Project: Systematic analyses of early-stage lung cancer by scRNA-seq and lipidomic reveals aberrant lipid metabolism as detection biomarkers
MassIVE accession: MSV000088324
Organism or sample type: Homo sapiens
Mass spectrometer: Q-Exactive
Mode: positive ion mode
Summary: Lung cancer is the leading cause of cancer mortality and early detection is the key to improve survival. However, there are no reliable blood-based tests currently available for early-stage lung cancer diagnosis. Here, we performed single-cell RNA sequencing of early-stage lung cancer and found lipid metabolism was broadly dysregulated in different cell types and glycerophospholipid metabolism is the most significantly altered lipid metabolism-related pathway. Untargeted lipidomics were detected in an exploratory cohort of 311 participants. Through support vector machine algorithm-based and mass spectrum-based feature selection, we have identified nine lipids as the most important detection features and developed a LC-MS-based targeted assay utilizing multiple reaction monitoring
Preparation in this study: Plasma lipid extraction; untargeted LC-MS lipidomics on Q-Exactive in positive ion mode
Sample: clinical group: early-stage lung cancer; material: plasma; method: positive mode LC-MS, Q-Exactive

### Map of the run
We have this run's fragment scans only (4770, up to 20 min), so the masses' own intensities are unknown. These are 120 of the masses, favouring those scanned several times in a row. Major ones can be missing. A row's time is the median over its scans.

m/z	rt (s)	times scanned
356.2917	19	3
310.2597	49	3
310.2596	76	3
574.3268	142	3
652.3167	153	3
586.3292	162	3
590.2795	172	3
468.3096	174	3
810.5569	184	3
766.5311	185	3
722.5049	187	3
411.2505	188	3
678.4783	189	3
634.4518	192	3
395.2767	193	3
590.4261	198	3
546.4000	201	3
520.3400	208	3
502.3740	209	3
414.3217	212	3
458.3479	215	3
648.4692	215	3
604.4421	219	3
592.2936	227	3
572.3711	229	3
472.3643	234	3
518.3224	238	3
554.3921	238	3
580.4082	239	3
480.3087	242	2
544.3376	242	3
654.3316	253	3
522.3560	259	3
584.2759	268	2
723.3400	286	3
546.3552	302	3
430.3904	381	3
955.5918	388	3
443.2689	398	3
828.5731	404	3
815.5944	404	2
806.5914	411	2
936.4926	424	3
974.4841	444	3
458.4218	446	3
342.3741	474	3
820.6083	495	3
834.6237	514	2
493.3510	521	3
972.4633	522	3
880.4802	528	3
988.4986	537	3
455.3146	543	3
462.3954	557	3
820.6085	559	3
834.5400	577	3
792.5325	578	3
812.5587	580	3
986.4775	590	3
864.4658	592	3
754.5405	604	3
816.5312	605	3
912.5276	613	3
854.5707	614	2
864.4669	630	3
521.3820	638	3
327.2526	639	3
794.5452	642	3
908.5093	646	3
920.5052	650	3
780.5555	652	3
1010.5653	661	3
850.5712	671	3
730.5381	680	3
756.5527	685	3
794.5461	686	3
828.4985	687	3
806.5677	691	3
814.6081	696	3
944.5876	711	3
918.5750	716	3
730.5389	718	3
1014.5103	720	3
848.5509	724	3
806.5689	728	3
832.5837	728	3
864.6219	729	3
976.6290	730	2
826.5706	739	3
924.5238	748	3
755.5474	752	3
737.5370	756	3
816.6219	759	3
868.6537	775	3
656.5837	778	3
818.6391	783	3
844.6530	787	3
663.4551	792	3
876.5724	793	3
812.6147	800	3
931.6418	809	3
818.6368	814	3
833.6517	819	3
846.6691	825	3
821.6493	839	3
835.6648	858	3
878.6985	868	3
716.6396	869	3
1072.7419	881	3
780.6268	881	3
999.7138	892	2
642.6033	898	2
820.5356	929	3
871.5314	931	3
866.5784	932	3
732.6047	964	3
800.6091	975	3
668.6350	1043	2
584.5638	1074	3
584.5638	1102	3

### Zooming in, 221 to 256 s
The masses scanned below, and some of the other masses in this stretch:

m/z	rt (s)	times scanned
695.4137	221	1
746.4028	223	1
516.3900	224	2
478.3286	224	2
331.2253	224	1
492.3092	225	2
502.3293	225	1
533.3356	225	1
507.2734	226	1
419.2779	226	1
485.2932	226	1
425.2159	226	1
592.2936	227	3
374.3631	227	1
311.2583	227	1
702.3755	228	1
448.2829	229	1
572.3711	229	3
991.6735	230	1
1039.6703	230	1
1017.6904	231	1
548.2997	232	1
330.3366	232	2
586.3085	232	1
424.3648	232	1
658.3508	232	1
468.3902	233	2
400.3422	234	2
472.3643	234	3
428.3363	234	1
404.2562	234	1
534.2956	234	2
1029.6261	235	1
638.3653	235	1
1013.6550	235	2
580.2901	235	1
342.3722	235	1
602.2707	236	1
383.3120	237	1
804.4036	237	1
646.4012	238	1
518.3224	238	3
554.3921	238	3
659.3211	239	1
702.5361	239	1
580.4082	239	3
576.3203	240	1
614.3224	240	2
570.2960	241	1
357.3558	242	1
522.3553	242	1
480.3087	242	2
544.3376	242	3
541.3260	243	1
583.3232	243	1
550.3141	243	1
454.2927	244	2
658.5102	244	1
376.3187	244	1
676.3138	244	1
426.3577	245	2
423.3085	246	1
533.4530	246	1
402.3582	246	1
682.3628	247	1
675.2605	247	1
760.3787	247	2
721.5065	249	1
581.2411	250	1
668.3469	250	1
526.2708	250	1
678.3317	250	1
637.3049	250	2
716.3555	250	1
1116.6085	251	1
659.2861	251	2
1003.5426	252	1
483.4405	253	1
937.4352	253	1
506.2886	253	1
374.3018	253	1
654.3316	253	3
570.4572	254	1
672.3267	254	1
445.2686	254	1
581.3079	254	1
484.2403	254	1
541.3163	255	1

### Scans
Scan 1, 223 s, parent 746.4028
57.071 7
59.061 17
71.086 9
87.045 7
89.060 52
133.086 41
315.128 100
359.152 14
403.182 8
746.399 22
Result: Fragments with one fitting formula: 89.060 C4H9O2+, 87.045 C4H7O2+, 71.086 C5H11+, 59.061 C2H7N2+, 57.071 C4H9+. Possible markers: 89.060 (polyethylene glycol unit). Formula: undetermined. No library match.

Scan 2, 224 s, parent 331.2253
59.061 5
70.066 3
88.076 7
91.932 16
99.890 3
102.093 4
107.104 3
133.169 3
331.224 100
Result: Fragments with one fitting formula: 88.076 C4H10NO+, 70.066 C4H8N+, 59.061 C2H7N2+. Possible markers: 70.066 (proline immonium). Formula: undetermined. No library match.

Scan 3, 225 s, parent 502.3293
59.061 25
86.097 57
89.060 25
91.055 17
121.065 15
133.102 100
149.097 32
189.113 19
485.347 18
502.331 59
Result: Tentative composition C26H49NO6P+. A better scan would help confirm this. (p = 0.68)

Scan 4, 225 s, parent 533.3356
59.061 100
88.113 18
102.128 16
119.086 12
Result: Fragments with one fitting formula: 119.086 C9H11+, 102.128 C6H16N+, 88.113 C5H14N+, 59.061 C2H7N2+. Formula: undetermined. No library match.

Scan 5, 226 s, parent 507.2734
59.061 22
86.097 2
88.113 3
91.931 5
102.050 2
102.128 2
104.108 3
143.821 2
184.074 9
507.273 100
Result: Fragments with one fitting formula: 104.108 C5H14NO+, 102.128 C6H16N+, 88.113 C5H14N+, 86.097 C5H12N+, 59.061 C2H7N2+. Formula: undetermined. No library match.

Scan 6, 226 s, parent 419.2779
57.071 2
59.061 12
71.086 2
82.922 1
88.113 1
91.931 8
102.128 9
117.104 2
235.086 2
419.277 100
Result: The ion is C23H40NaO5+. This ion alone may not settle the call.

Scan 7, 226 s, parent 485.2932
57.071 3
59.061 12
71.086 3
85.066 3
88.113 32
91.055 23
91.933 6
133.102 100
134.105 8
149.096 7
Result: [M+H]+ of C29H40O6, probably CCCc1ccc(C2OC(C(O)CO)C3OC(c4ccc(CCC)cc4)OC(CCC)C3O2)cc1. (p = 0.76). Class: Benzene and substituted derivatives.
Candidates for C29H40O6 [M+H]+, with the chance of each: CCCc1ccc(C2OC(C(O)CO)C3OC(c4ccc(CCC)cc4)OC(CCC)C3O2)cc1 (76%) | something else (24%)

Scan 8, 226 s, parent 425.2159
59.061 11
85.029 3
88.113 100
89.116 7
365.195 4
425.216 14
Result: Tentatively 6-ethoxy-2,4-dimethylquinoline, CCOc1ccc2nc(C)cc(C)c2c1 (C13H15NO, [2M+Na]+). This ion alone may not settle the call. (p = 0.51)

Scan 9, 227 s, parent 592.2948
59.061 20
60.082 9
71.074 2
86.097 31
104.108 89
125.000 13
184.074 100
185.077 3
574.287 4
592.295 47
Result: Fragments with one fitting formula: 104.108 C5H14NO+, 86.097 C5H12N+, 60.082 C3H10N+, 59.061 C2H7N2+. Possible markers: 104.108 (choline). Formula: undetermined. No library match.

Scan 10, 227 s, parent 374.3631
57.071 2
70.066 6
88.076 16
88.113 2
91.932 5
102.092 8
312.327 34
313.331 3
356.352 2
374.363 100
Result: Tentatively 2-[hexadecyl-[2-(2-hydroxyethoxy)ethyl]amino]ethanol, CCCCCCCCCCCCCCCCN(CCO)CCOCCO or a related isomer (C22H47NO3, [M+H]+). (p = 0.62)

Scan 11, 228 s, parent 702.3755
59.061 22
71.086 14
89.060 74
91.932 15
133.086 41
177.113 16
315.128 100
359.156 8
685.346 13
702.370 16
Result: Fragments with one fitting formula: 89.060 C4H9O2+, 71.086 C5H11+, 59.061 C2H7N2+. Possible markers: 89.060 (polyethylene glycol unit). Formula: undetermined. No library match.

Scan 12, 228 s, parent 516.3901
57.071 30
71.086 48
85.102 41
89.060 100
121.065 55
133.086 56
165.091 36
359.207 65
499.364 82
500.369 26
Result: Precursor loses NH3 to 499.364. Tentatively CCCCCCCCCCc1ccc(OCCOCCOCCOCCOCCOCCO)cc1 or a related isomer (C28H50O7, [M+NH4]+). (p = 0.52). Class: Benzene and substituted derivatives.
Candidates for C28H50O7 [M+NH4]+, with the chance of each: CCCCCCCCCCc1ccc(OCCOCCOCCOCCOCCOCCO)cc1 (19%) | CCCCCCCC(C)(C)c1ccc(OCCOCCOCCOCCOCCOCCO)cc1 (in silico) (3%) | something else (78%)

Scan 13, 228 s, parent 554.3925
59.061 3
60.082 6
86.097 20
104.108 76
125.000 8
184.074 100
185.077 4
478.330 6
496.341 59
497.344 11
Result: Ion C26H57N3O7P+, likely [M+NH4]+ of C26H53N2O7P; structure open. (p = 0.72)

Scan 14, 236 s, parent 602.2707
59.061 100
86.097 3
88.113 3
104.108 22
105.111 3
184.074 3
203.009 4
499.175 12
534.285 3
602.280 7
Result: Fragments with one fitting formula: 104.108 C5H14NO+, 59.061 C2H7N2+. Possible markers: 104.108 (choline). Formula: undetermined. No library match.

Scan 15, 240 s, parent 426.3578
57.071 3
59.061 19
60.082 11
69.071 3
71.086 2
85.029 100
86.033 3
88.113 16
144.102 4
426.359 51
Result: CAR 18:1, C25H47NO4, [M+H]+; acylcarnitine by its class-specific fragments.

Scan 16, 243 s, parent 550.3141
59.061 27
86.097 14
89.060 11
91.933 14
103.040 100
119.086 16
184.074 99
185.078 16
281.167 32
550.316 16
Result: Tentative composition C26H49NO9P+. (p = 0.60)

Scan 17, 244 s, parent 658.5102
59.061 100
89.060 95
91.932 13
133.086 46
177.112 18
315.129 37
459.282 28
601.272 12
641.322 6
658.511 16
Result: Ion C33H72NO11+, likely [M+NH4]+ of C33H68O11; structure open. (p = 0.72). Class: Organooxygen compounds.
Candidates for C33H68O11 [M+NH4]+, with the chance of each: C13-Alcohol-10-ethoxylate, CCCCCCCCCCCCCOCCOCCOCCOCCOCCOCCOCCOCCOCCOCCO (23%) | CCCCCCCCCCCC(C)OCCOCCOCCOCCOCCOCCOCCOCCOCCOCCO (16%) | something else (61%)

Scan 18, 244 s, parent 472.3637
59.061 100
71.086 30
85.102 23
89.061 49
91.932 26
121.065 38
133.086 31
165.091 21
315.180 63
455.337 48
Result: Precursor loses NH3 to 455.337. Ion C26H50NO6+, likely [M+NH4]+ of C26H46O6; structure open. (p = 0.73)

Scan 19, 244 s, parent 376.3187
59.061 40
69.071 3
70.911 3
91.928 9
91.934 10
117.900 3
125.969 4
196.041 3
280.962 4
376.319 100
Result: Fragments with one fitting formula: 69.071 C5H9+, 59.061 C2H7N2+. Formula: undetermined. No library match.

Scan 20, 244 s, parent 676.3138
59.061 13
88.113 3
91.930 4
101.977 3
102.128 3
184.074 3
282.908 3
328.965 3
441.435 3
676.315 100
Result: Tentative composition C33H53NNaO8P2+. This ion alone may not settle the call.

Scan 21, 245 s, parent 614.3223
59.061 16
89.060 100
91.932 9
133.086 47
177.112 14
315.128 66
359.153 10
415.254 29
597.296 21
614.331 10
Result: Precursor loses NH3 to 597.296. Fragments with one fitting formula: 89.060 C4H9O2+, 59.061 C2H7N2+. Possible markers: 89.060 (polyethylene glycol unit). Formula: undetermined. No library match.

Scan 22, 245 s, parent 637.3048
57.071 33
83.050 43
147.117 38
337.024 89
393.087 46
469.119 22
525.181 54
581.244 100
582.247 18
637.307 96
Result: Precursor loses C4H8 to 581.244. Tentative composition C33H51O8P2+. (p = 0.77)

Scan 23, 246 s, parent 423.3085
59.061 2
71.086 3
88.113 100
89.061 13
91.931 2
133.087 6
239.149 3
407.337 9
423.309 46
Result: Fragments with one fitting formula: 89.061 C4H9O2+, 88.113 C5H14N+. Formula: undetermined. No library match.

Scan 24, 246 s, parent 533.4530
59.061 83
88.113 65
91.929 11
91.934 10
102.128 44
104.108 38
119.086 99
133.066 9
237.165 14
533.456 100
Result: The ion is C32H62NaO4+. This ion alone may not settle the call. Some main peaks are unassigned, so the spectrum may be mixed.

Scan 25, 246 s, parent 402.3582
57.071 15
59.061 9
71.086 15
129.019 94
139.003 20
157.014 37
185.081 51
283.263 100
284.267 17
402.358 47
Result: Tentative composition C23H48NO4+. A better scan would help confirm this.

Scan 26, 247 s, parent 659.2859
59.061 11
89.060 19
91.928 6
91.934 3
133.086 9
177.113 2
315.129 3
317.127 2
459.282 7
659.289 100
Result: Tentatively CC(C)(C)c1ccc(OP2(=O)OCC3(CO2)COP(=O)(Oc2ccc(C(C)(C)C)cc2C(C)(C)C)OC3)c(C(C)(C)C)c1 (C33H50O8P2, [M+Na]+). This ion alone may not settle the call. (p = 0.59)

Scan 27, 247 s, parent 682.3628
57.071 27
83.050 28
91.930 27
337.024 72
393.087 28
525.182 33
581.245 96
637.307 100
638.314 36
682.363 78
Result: Precursor loses C2H7N to 637.307. Fragments with one fitting formula: 57.071 C4H9+. Formula: undetermined. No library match.

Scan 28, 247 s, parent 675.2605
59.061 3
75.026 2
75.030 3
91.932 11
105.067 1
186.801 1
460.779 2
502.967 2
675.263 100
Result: Comes out with scan 26, and the two masses fit one molecule, C33H50O8P2, as [M+Na]+ there and [M+K]+ here. The ion is then C33H50KO8P2+.

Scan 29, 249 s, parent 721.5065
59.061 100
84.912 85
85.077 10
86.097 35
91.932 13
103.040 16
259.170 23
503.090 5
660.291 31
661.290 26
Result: Fragments with one fitting formula: 103.040 C4H7O3+, 86.097 C5H12N+, 85.077 C4H9N2+, 59.061 C2H7N2+. Formula: undetermined. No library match.

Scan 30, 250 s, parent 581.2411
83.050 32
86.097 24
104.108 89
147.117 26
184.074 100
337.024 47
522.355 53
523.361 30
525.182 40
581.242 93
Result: Precursor loses C4H8 to 525.182. Fragments with one fitting formula: 104.108 C5H14NO+, 86.097 C5H12N+. Possible markers: 104.108 (choline). Formula: undetermined. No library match.

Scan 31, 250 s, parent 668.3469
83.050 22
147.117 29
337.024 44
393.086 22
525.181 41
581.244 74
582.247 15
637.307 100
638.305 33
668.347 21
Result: Precursor loses CH5N to 637.307. Tentative composition C34H56NO8P2+. This ion alone may not settle the call. (p = 0.57)

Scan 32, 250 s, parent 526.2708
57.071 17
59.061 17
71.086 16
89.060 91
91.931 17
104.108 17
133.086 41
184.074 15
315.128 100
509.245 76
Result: Precursor loses NH3 to 509.245. Fragments with one fitting formula: 104.108 C5H14NO+, 89.060 C4H9O2+, 71.086 C5H11+, 59.061 C2H7N2+, 57.071 C4H9+. Possible markers: 104.108 (choline), 89.060 (polyethylene glycol unit). Tentative formulas, best first: C24H40N5O6S+ 0.18. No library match.

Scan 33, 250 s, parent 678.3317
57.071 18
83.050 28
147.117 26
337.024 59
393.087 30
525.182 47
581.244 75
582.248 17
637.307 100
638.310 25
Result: Tentative composition C35H54NO8P2+. This ion alone may not settle the call. (p = 0.73)

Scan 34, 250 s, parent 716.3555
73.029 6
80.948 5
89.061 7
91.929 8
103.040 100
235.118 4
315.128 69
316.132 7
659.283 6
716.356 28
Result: Fragments with one fitting formula: 103.040 C4H7O3+, 89.061 C4H9O2+, 73.029 C3H5O2+. Formula: undetermined. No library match.

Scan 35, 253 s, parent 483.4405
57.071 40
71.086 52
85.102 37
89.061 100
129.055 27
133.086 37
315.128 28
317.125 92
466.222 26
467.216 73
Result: Tentative composition C30H59O4+. (p = 0.57). Class: Fatty Acyls.
Candidates for C30H58O4 [M+H]+, with the chance of each: didodecyl hexanedioate, CCCCCCCCCCCCOC(=O)CCCCC(=O)OCCCCCCCCCCCC (5%) | bis(10-methylundecyl) hexanedioate, CC(C)CCCCCCCCCOC(=O)CCCCC(=O)OCCCCCCCCCC(C)C (5%) | something else (90%)

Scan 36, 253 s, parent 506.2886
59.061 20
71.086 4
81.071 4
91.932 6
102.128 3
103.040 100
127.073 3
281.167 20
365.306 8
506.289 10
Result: Ion C25H45ClNO7+, likely [M+NH4]+ of C25H41ClO7; structure open. (p = 0.89). Class: Benzene and substituted derivatives.
Candidates for C25H41ClO7 [M+NH4]+, with the chance of each: CCCCCCCCCc1ccc(OCCOCCOCCOCCOCC(=O)O)c(Cl)c1 (in silico) (13%) | something else (87%)

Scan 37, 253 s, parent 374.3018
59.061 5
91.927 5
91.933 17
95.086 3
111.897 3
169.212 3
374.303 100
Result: Fragments with one fitting formula: 95.086 C7H11+, 59.061 C2H7N2+. Formula: undetermined. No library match.

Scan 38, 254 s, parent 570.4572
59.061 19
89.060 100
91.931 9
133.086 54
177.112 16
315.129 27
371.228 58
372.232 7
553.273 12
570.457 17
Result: Tentative composition C29H64NO9+. (p = 0.61).
Candidates for C29H60O9 [M+NH4]+, with the chance of each: CCCCCCCCCCCC(C)OCCOCCOCCOCCOCCOCCOCCOCCO (16%) | CCCCCCCCCCCCCOCCOCCOCCOCCOCCOCCOCCOCCO (16%) | something else (68%)

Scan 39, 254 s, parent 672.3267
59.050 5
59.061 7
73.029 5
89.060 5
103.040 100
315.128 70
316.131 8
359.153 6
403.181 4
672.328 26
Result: Fragments with one fitting formula: 103.040 C4H7O3+, 89.060 C4H9O2+, 73.029 C3H5O2+, 59.061 C2H7N2+. Formula: undetermined. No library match.

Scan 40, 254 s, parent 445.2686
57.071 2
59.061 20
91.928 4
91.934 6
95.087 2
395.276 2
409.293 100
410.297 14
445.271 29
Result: Precursor loses HCl to 409.293. Fragments with one fitting formula: 59.061 C2H7N2+. Formula: undetermined. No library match.

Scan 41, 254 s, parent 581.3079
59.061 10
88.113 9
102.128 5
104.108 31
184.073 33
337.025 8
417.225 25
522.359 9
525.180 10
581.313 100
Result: Fragments with one fitting formula: 104.108 C5H14NO+, 102.128 C6H16N+, 88.113 C5H14N+, 59.061 C2H7N2+. Possible markers: 104.108 (choline). Formula: undetermined. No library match.

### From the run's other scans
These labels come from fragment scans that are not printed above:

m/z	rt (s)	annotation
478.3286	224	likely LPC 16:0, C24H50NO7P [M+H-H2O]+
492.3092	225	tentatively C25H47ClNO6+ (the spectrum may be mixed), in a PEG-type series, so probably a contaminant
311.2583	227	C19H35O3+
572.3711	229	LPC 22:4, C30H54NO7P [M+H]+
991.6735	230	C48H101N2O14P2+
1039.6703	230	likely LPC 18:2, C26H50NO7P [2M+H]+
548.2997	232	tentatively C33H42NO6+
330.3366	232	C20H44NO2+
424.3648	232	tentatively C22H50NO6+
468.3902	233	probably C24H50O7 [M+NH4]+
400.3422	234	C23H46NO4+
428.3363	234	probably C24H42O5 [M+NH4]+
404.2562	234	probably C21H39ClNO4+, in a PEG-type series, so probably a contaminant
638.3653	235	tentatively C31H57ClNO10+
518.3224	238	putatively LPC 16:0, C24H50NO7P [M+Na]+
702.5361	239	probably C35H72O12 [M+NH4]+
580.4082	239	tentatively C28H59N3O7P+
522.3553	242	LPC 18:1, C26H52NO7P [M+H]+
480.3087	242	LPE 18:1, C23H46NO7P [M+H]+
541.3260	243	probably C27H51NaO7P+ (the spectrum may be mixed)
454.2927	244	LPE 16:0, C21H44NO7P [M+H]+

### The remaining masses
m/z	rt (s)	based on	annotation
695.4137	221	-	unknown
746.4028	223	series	likely a PEG-type polymer or detergent, one of a series 44.026 Da apart in neutral mass
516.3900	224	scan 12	tentatively CCCCCCCCCCc1ccc(OCCOCCOCCOCCOCCOCCO)cc1 or an isomer, C28H50O7 [M+NH4]+, usually a lab contaminant
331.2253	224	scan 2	unknown
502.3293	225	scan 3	tentatively C26H49NO6P+
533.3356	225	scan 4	unknown
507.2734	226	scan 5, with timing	probably [M+Na]+ of the molecule that gives 485.2932 (C29H40O6)
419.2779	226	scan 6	probably C23H40NaO5+
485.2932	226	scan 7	likely CCCc1ccc(C2OC(C(O)CO)C3OC(c4ccc(CCC)cc4)OC(CCC)C3O2)cc1, C29H40O6 [M+H]+
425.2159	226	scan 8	tentatively 6-ethoxy-2,4-dimethylquinoline, C13H15NO [2M+Na]+
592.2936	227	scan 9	unknown
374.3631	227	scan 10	tentatively 2-[hexadecyl-[2-(2-hydroxyethoxy)ethyl]amino]ethanol or an isomer, C22H47NO3 [M+H]+, usually a lab contaminant
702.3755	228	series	likely a PEG-type polymer or detergent, one of a series 44.026 Da apart in neutral mass
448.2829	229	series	likely a PEG-type polymer or detergent, one of a series 44.026 Da apart in neutral mass
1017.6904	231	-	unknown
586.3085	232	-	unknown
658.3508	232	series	likely a PEG-type polymer or detergent, one of a series 44.026 Da apart in neutral mass
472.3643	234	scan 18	probably C26H46O6 [M+NH4]+, in a PEG-type series, so probably a contaminant
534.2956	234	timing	probably [M+K]+ of the molecule that gives 518.3224 (putatively LPC 16:0)
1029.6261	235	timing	probably [2M+K]+ of the molecule that gives 518.3224 (putatively LPC 16:0)
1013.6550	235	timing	probably [2M+Na]+ of the molecule that gives 518.3224 (putatively LPC 16:0)
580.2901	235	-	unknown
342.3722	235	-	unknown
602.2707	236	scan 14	unknown
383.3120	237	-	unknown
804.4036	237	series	likely a PEG-type polymer or detergent, one of a series 44.026 Da apart in neutral mass
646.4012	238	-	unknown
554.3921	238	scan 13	probably C26H53N2O7P [M+NH4]+
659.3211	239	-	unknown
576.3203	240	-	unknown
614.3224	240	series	likely a PEG-type polymer or detergent, one of a series 44.026 Da apart in neutral mass
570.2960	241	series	likely a PEG-type polymer or detergent, one of a series 44.026 Da apart in neutral mass
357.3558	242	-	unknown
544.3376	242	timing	probably [M+Na]+ of the molecule that gives 522.3553 (LPC 18:1)
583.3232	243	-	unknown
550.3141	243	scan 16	tentatively C26H49NO9P+
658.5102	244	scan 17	probably C33H68O11 [M+NH4]+
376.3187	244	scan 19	unknown
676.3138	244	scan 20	tentatively C33H53NNaO8P2+
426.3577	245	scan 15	CAR 18:1, C25H47NO4 [M+H]+
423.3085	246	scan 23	unknown
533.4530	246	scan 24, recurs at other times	probably C32H62NaO4+ (the spectrum may be mixed) (perhaps background, or a peak's tail)
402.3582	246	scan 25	tentatively C23H48NO4+
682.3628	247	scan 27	unknown
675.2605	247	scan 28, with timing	probably [M+K]+ of the molecule that gives 659.2861 (C33H50O8P2), usually a lab contaminant
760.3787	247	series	likely a PEG-type polymer or detergent, one of a series 44.026 Da apart in neutral mass
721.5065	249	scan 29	unknown
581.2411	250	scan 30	unknown
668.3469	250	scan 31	tentatively C34H56NO8P2+
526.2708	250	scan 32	unknown
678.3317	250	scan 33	tentatively C35H54NO8P2+
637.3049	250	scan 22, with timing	probably [M+H]+ of the molecule that gives 659.2861 (C33H50O8P2), usually a lab contaminant
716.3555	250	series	likely a PEG-type polymer or detergent, one of a series 44.026 Da apart in neutral mass
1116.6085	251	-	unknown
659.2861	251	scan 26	tentatively CC(C)(C)c1ccc(OP2(=O)OCC3(CO2)COP(=O)(Oc2ccc(C(C)(C)C)cc2C(C)(C)C)OC3)c(C(C)(C)C)c1, C33H50O8P2 [M+Na]+, usually a lab contaminant
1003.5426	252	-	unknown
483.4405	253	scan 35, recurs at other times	tentatively C30H59O4+ (perhaps background, or a peak's tail)
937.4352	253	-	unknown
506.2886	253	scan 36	probably C25H41ClO7 [M+NH4]+
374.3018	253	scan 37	unknown
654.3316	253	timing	probably [M+NH4]+ of the molecule that gives 659.2861 (C33H50O8P2), usually a lab contaminant
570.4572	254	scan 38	tentatively C29H64NO9+
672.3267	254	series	likely a PEG-type polymer or detergent, one of a series 44.026 Da apart in neutral mass
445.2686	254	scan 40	unknown
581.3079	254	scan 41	unknown
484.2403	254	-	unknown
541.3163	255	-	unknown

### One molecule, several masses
- At 226 s, 2 masses probably come from one molecule, likely CCCc1ccc(C2OC(C(O)CO)C3OC(c4ccc(CCC)cc4)OC(CCC)C3O2)cc1 (C29H40O6): 485.2932 [M+H]+ and 507.2734 [M+Na]+.
- At 238 s, 4 masses probably come from one molecule, putatively LPC 16:0 (C24H50NO7P): 518.3224 [M+Na]+, 534.2956 [M+K]+, 1013.6550 [2M+Na]+ and 1029.6261 [2M+K]+.
- At 242 s, 2 masses probably come from one molecule, LPC 18:1 (C26H52NO7P): 522.3553 [M+H]+ and 544.3376 [M+Na]+.
- At 251 s, 4 masses probably come from one molecule, tentatively CC(C)(C)c1ccc(OP2(=O)OCC3(CO2)COP(=O)(Oc2ccc(C(C)(C)C)cc2C(C)(C)C)OC3)c(C(C)(C)C)c1 (C33H50O8P2), usually a lab contaminant: 659.2861 [M+Na]+, 637.3049 [M+H]+, 654.3316 [M+NH4]+ and 675.2605 [M+K]+.